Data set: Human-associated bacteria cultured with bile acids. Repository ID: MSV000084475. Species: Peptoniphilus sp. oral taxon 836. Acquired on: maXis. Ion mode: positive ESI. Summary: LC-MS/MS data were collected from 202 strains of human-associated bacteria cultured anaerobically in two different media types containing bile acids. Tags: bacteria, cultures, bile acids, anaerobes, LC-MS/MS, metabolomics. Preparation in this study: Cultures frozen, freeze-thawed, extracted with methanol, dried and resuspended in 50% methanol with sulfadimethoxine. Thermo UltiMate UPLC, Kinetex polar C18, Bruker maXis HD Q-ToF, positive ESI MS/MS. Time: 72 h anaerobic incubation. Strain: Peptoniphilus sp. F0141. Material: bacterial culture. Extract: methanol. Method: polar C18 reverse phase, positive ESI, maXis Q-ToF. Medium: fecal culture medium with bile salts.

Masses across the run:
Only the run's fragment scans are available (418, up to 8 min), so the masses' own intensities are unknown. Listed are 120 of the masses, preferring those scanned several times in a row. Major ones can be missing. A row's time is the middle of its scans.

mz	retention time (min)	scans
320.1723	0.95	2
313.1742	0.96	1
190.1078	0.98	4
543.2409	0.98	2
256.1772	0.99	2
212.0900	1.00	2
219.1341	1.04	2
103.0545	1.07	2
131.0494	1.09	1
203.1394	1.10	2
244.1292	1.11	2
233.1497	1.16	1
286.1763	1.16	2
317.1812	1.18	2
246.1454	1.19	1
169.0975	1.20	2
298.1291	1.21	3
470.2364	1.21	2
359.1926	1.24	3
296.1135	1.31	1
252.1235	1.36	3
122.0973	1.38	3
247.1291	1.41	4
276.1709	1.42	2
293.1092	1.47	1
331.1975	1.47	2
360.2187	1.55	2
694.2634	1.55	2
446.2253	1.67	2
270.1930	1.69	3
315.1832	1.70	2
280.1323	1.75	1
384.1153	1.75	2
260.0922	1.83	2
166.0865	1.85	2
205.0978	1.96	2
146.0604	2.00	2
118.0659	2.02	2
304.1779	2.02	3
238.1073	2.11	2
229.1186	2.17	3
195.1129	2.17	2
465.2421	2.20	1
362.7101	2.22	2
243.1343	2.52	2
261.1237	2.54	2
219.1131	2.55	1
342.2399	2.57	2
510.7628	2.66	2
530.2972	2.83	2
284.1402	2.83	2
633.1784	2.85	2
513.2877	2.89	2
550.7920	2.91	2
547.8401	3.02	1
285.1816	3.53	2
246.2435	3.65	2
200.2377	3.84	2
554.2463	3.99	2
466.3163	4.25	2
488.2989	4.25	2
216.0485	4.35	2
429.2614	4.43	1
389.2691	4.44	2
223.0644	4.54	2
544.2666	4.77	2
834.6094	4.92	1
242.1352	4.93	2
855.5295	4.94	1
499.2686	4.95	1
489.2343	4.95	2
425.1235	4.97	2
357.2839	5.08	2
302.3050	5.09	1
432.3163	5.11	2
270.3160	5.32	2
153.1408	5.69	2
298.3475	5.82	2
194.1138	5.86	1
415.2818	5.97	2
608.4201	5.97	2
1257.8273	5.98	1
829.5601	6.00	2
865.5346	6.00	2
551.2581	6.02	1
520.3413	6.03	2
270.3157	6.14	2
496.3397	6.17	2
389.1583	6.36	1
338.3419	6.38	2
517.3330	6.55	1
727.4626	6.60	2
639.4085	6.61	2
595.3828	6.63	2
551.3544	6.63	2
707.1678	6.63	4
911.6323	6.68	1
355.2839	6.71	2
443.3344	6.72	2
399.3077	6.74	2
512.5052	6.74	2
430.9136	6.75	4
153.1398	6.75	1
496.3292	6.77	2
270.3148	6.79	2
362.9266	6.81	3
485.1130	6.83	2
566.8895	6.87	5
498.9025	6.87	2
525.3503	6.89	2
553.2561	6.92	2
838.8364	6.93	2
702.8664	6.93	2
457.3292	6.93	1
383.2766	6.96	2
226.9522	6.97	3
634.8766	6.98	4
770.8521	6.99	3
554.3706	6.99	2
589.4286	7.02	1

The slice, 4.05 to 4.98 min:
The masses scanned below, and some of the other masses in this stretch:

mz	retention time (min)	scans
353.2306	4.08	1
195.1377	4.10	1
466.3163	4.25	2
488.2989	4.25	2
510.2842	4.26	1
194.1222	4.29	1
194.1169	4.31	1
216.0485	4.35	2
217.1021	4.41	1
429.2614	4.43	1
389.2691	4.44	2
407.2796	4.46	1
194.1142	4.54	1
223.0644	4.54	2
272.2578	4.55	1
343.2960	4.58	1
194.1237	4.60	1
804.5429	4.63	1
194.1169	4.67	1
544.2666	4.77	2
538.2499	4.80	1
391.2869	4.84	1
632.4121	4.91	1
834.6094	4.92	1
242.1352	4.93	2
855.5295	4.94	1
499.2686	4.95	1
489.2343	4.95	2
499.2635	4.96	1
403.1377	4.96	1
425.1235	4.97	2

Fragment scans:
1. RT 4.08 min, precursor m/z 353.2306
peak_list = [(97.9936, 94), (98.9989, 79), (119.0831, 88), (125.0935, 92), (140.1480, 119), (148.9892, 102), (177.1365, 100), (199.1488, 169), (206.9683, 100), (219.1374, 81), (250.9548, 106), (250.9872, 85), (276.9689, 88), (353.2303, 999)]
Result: Best ion formula, uncertain: C20H33O5+. This scan alone may not settle the call.

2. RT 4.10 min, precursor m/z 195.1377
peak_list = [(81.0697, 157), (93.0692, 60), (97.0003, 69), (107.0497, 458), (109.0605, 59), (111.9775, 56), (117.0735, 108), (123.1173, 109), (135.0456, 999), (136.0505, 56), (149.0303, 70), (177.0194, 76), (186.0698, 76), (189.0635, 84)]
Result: Likely formula C12H18O2 ([M+H]+, ion C12H19O2+). Some main peaks are unassigned, so the spectrum may be mixed.

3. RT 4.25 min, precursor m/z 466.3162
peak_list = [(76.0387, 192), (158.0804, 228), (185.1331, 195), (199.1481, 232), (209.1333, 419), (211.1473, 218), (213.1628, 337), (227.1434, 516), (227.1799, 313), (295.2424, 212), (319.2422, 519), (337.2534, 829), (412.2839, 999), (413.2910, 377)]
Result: Tentative: glycocholic acid (C26H43NO6, [M+H]+), C(CC(C)C1CCC2C3C(O)CC4CC(O)CCC4(C)C3CC(O)C12C)C(O)=NCC(=O)O, or a close isomer. Belongs to Steroids and steroid derivatives.
Annotated peaks: 413.2910 = C23H41O6+; 412.2839 = C26H38NO3+; 337.2534 = C24H33O+; 319.2422 = C24H31+; 227.1799 = C17H23+; 227.1434 = C16H19O+; 213.1628 = C16H21+; 211.1473 = C16H19+; 209.1333 = C16H17+; 199.1481 = C15H19+; 185.1331 = C14H17+; 158.0804 = C7H12NO3+

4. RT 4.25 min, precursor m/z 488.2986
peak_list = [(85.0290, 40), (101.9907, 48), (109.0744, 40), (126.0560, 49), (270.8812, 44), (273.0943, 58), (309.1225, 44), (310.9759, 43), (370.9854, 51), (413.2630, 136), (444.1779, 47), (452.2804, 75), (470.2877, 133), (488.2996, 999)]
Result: Elutes with scan 3, and together they fit one molecule, C26H43NO6, as [M+H]+ there and [M+Na]+ here. That would make the ion C26H43NNaO6+.

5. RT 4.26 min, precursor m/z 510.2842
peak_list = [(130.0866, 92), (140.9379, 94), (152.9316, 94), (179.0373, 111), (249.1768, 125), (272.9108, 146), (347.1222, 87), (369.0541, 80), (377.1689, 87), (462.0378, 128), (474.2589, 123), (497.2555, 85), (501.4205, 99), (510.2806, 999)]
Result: Best ion formula, uncertain: C28H41NNaO6+. This ion alone may not settle the call.

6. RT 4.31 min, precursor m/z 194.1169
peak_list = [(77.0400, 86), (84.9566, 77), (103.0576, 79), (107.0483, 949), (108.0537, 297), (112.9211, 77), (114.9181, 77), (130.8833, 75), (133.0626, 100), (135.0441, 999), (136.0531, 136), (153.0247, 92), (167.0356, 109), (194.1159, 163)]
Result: Composition C11H16NO2+; not identified further. This scan alone may not settle the call.
Annotated peaks: 194.1159 = C11H16NO2+ (precursor); 135.0441 = C8H7O2+; 107.0483 = C7H7O+

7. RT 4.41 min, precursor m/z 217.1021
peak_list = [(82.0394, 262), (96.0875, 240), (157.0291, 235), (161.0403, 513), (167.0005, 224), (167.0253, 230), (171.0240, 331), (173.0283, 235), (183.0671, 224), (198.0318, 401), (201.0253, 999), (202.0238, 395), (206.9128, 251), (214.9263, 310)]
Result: Precursor loses C4H8 to 161.0403. Small ions: 82.0394 C3H4N3+. No formula scored well. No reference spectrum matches.

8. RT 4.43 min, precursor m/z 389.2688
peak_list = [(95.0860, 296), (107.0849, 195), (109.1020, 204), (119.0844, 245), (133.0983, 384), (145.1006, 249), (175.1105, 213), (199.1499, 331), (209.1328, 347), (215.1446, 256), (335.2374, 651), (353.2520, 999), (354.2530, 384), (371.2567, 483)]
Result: Composition C24H37O4+; not identified further.

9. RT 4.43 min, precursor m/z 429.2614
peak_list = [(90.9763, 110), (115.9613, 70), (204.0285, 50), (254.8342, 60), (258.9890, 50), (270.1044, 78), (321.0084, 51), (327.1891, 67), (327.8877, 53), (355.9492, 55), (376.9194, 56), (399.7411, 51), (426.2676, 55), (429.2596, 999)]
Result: Best ion formula, uncertain: C24H38NaO5+. This scan alone may not settle the call.

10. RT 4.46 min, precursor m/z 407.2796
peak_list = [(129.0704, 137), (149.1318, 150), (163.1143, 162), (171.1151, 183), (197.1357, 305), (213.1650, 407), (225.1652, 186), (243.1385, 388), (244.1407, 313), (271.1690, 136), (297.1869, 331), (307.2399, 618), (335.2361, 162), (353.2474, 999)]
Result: Tentatively 3-alpha-7-beta-12-keto, CC(CCC(=O)O)C1CCC2C3C(O)CC4CC(O)CCC4(C)C3CC(=O)C12C or a related isomer (C24H38O5, [M+H]+).

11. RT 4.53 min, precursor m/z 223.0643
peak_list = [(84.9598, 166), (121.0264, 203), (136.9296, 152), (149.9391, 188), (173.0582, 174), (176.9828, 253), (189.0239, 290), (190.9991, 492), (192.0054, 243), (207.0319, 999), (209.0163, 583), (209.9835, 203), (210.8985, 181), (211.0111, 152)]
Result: Best ion formula, uncertain: C9H19S3+. This scan alone may not settle the call. Some main peaks are unassigned, so the spectrum may be mixed.

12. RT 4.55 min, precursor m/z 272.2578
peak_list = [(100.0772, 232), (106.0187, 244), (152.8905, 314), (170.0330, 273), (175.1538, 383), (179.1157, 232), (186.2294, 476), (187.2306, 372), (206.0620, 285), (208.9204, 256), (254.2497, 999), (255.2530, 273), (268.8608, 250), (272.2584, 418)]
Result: Best ion formula, uncertain: C16H34NO2+. Some main peaks are unassigned, so the spectrum may be mixed.

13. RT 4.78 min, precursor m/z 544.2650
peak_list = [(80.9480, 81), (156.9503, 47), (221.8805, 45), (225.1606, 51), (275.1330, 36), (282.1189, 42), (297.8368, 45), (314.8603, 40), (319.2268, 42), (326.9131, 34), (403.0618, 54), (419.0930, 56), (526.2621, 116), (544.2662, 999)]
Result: Best ion formula, uncertain: C31H39NNaO6+. This scan alone may not settle the call.

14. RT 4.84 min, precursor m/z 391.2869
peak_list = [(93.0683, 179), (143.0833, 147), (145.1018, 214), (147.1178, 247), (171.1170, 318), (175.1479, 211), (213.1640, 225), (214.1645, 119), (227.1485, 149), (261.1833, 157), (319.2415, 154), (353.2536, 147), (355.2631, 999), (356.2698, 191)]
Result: Composition C24H39O4+; not identified further. Likely class: Steroids and steroid derivatives. This scan alone may not settle the call.
Annotated peaks: 356.2698 = C24H36O2+•; 355.2631 = C24H35O2+; 319.2415 = C24H31+; 213.1640 = C16H21+; 175.1479 = C13H19+; 171.1170 = C13H15+; 145.1018 = C11H13+

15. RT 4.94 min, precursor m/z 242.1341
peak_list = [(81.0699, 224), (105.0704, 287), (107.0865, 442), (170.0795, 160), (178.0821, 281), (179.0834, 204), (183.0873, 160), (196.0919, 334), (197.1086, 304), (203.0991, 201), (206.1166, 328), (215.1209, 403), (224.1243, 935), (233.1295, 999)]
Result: Precursor loses H2O to 224.1243, C2H6O to 196.0919. Small ions: 107.0865 C8H11+, 105.0704 C8H9+, 81.0699 C6H9+. No formula scored well. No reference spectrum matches.

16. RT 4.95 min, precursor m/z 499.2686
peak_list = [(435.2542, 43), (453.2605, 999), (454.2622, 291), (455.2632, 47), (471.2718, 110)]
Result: Best ion formula, uncertain: C27H40NaO7+. This scan alone may not settle the call.
Annotated peaks: 471.2718 = C26H40NaO6+; 453.2605 = C26H38NaO5+

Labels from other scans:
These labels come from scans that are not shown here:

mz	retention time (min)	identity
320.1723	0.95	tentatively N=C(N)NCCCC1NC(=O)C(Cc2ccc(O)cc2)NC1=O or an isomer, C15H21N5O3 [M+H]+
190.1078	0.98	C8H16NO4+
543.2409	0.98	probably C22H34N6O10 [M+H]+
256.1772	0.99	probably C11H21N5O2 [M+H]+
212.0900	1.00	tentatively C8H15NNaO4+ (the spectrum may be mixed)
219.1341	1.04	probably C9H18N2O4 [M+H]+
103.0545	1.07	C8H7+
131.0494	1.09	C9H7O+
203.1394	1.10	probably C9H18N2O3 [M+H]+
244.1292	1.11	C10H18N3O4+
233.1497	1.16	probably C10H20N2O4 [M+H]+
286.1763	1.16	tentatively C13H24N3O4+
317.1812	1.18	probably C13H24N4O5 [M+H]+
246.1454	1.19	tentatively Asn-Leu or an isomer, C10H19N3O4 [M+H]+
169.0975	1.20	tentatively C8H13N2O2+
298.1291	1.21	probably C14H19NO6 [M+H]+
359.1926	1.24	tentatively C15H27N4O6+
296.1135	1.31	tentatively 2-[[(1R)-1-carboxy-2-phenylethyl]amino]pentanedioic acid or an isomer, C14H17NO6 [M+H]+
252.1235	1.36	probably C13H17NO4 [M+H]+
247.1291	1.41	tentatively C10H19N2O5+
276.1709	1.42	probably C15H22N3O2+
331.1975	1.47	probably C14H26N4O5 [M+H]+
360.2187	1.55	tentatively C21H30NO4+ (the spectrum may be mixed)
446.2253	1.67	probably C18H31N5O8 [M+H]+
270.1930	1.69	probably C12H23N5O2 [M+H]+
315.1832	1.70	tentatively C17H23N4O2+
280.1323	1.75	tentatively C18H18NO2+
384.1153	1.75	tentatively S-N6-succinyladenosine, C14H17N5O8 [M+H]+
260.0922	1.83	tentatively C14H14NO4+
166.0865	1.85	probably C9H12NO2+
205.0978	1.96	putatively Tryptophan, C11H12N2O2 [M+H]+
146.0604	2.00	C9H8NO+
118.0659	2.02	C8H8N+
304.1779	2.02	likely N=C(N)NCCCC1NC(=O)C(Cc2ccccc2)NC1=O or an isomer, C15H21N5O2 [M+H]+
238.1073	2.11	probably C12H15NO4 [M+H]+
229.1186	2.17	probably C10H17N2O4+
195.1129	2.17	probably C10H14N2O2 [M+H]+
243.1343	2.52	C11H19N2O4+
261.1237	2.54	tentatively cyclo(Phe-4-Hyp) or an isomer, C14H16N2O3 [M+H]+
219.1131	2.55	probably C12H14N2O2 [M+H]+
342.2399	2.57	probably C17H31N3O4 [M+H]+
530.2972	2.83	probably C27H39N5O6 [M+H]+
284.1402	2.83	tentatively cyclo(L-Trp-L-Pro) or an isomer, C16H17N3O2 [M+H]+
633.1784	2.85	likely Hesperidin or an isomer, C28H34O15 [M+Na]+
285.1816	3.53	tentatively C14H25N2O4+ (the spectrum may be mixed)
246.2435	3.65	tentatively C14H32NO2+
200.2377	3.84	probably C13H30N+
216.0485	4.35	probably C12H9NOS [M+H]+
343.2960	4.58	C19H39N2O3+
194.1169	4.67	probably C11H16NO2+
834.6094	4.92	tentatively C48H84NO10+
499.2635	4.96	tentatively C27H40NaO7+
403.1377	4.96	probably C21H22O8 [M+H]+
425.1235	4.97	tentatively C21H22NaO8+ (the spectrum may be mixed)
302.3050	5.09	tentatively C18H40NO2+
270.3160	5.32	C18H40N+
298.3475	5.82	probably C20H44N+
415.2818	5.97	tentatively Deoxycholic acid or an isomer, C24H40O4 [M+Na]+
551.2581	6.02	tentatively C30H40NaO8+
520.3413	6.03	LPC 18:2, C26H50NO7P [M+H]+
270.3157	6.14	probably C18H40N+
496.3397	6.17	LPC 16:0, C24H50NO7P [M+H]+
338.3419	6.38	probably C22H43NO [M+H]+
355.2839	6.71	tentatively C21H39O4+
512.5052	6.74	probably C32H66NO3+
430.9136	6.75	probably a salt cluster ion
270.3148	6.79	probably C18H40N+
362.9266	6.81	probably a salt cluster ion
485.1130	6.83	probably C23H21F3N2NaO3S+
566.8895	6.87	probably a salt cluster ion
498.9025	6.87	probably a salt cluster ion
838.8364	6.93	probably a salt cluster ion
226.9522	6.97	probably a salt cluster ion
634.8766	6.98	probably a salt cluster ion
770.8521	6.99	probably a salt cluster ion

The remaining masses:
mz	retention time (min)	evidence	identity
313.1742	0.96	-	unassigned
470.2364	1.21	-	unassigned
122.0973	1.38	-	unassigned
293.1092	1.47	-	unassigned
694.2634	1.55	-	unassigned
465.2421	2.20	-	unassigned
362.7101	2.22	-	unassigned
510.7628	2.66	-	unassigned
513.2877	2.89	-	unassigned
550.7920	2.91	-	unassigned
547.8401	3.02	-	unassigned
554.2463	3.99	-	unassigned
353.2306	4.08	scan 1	tentatively C20H33O5+
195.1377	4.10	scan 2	probably C12H18O2 [M+H]+ (the spectrum may be mixed)
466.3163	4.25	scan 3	tentatively glycocholic acid or an isomer, C26H43NO6 [M+H]+
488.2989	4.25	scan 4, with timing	probably [M+Na]+ of the molecule that gives 466.3163 (tentatively glycocholic acid or an isomer)
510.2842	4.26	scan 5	tentatively C28H41NNaO6+
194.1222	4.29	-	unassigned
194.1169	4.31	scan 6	probably C11H16NO2+
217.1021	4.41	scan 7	unassigned
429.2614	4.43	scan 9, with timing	probably [M+Na]+ of the molecule that gives 407.2796 (tentatively 3-alpha-7-beta-12-keto or an isomer)
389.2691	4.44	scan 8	probably C24H37O4+
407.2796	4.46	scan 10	tentatively 3-alpha-7-beta-12-keto or an isomer, C24H38O5 [M+H]+
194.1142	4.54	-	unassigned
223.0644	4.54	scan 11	tentatively C9H19S3+ (the spectrum may be mixed)
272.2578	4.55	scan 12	tentatively C16H34NO2+ (the spectrum may be mixed)
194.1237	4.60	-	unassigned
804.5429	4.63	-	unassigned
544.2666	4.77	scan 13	tentatively C31H39NNaO6+
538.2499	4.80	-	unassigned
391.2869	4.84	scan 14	probably C24H39O4+
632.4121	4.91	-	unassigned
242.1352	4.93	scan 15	unassigned
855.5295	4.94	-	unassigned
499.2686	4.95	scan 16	tentatively C27H40NaO7+
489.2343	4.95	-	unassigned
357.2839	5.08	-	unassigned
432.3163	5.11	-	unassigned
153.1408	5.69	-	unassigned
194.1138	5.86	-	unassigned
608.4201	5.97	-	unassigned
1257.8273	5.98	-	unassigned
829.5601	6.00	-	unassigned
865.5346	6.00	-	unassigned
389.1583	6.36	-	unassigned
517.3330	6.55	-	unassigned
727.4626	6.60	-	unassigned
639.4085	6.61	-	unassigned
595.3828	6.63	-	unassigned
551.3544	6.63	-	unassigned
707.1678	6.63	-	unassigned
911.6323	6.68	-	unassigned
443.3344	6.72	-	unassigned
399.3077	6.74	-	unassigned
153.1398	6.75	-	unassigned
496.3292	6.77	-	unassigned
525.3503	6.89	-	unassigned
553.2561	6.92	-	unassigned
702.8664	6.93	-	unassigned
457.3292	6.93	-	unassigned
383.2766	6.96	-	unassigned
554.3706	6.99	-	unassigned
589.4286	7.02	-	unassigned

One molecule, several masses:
- At 4.25 min, 2 masses probably come from one molecule, tentatively glycocholic acid or an isomer (C26H43NO6): 466.3163 [M+H]+ and 488.2989 [M+Na]+.
- At 4.46 min, 2 masses probably come from one molecule, tentatively 3-alpha-7-beta-12-keto or an isomer (C24H38O5): 407.2796 [M+H]+ and 429.2614 [M+Na]+.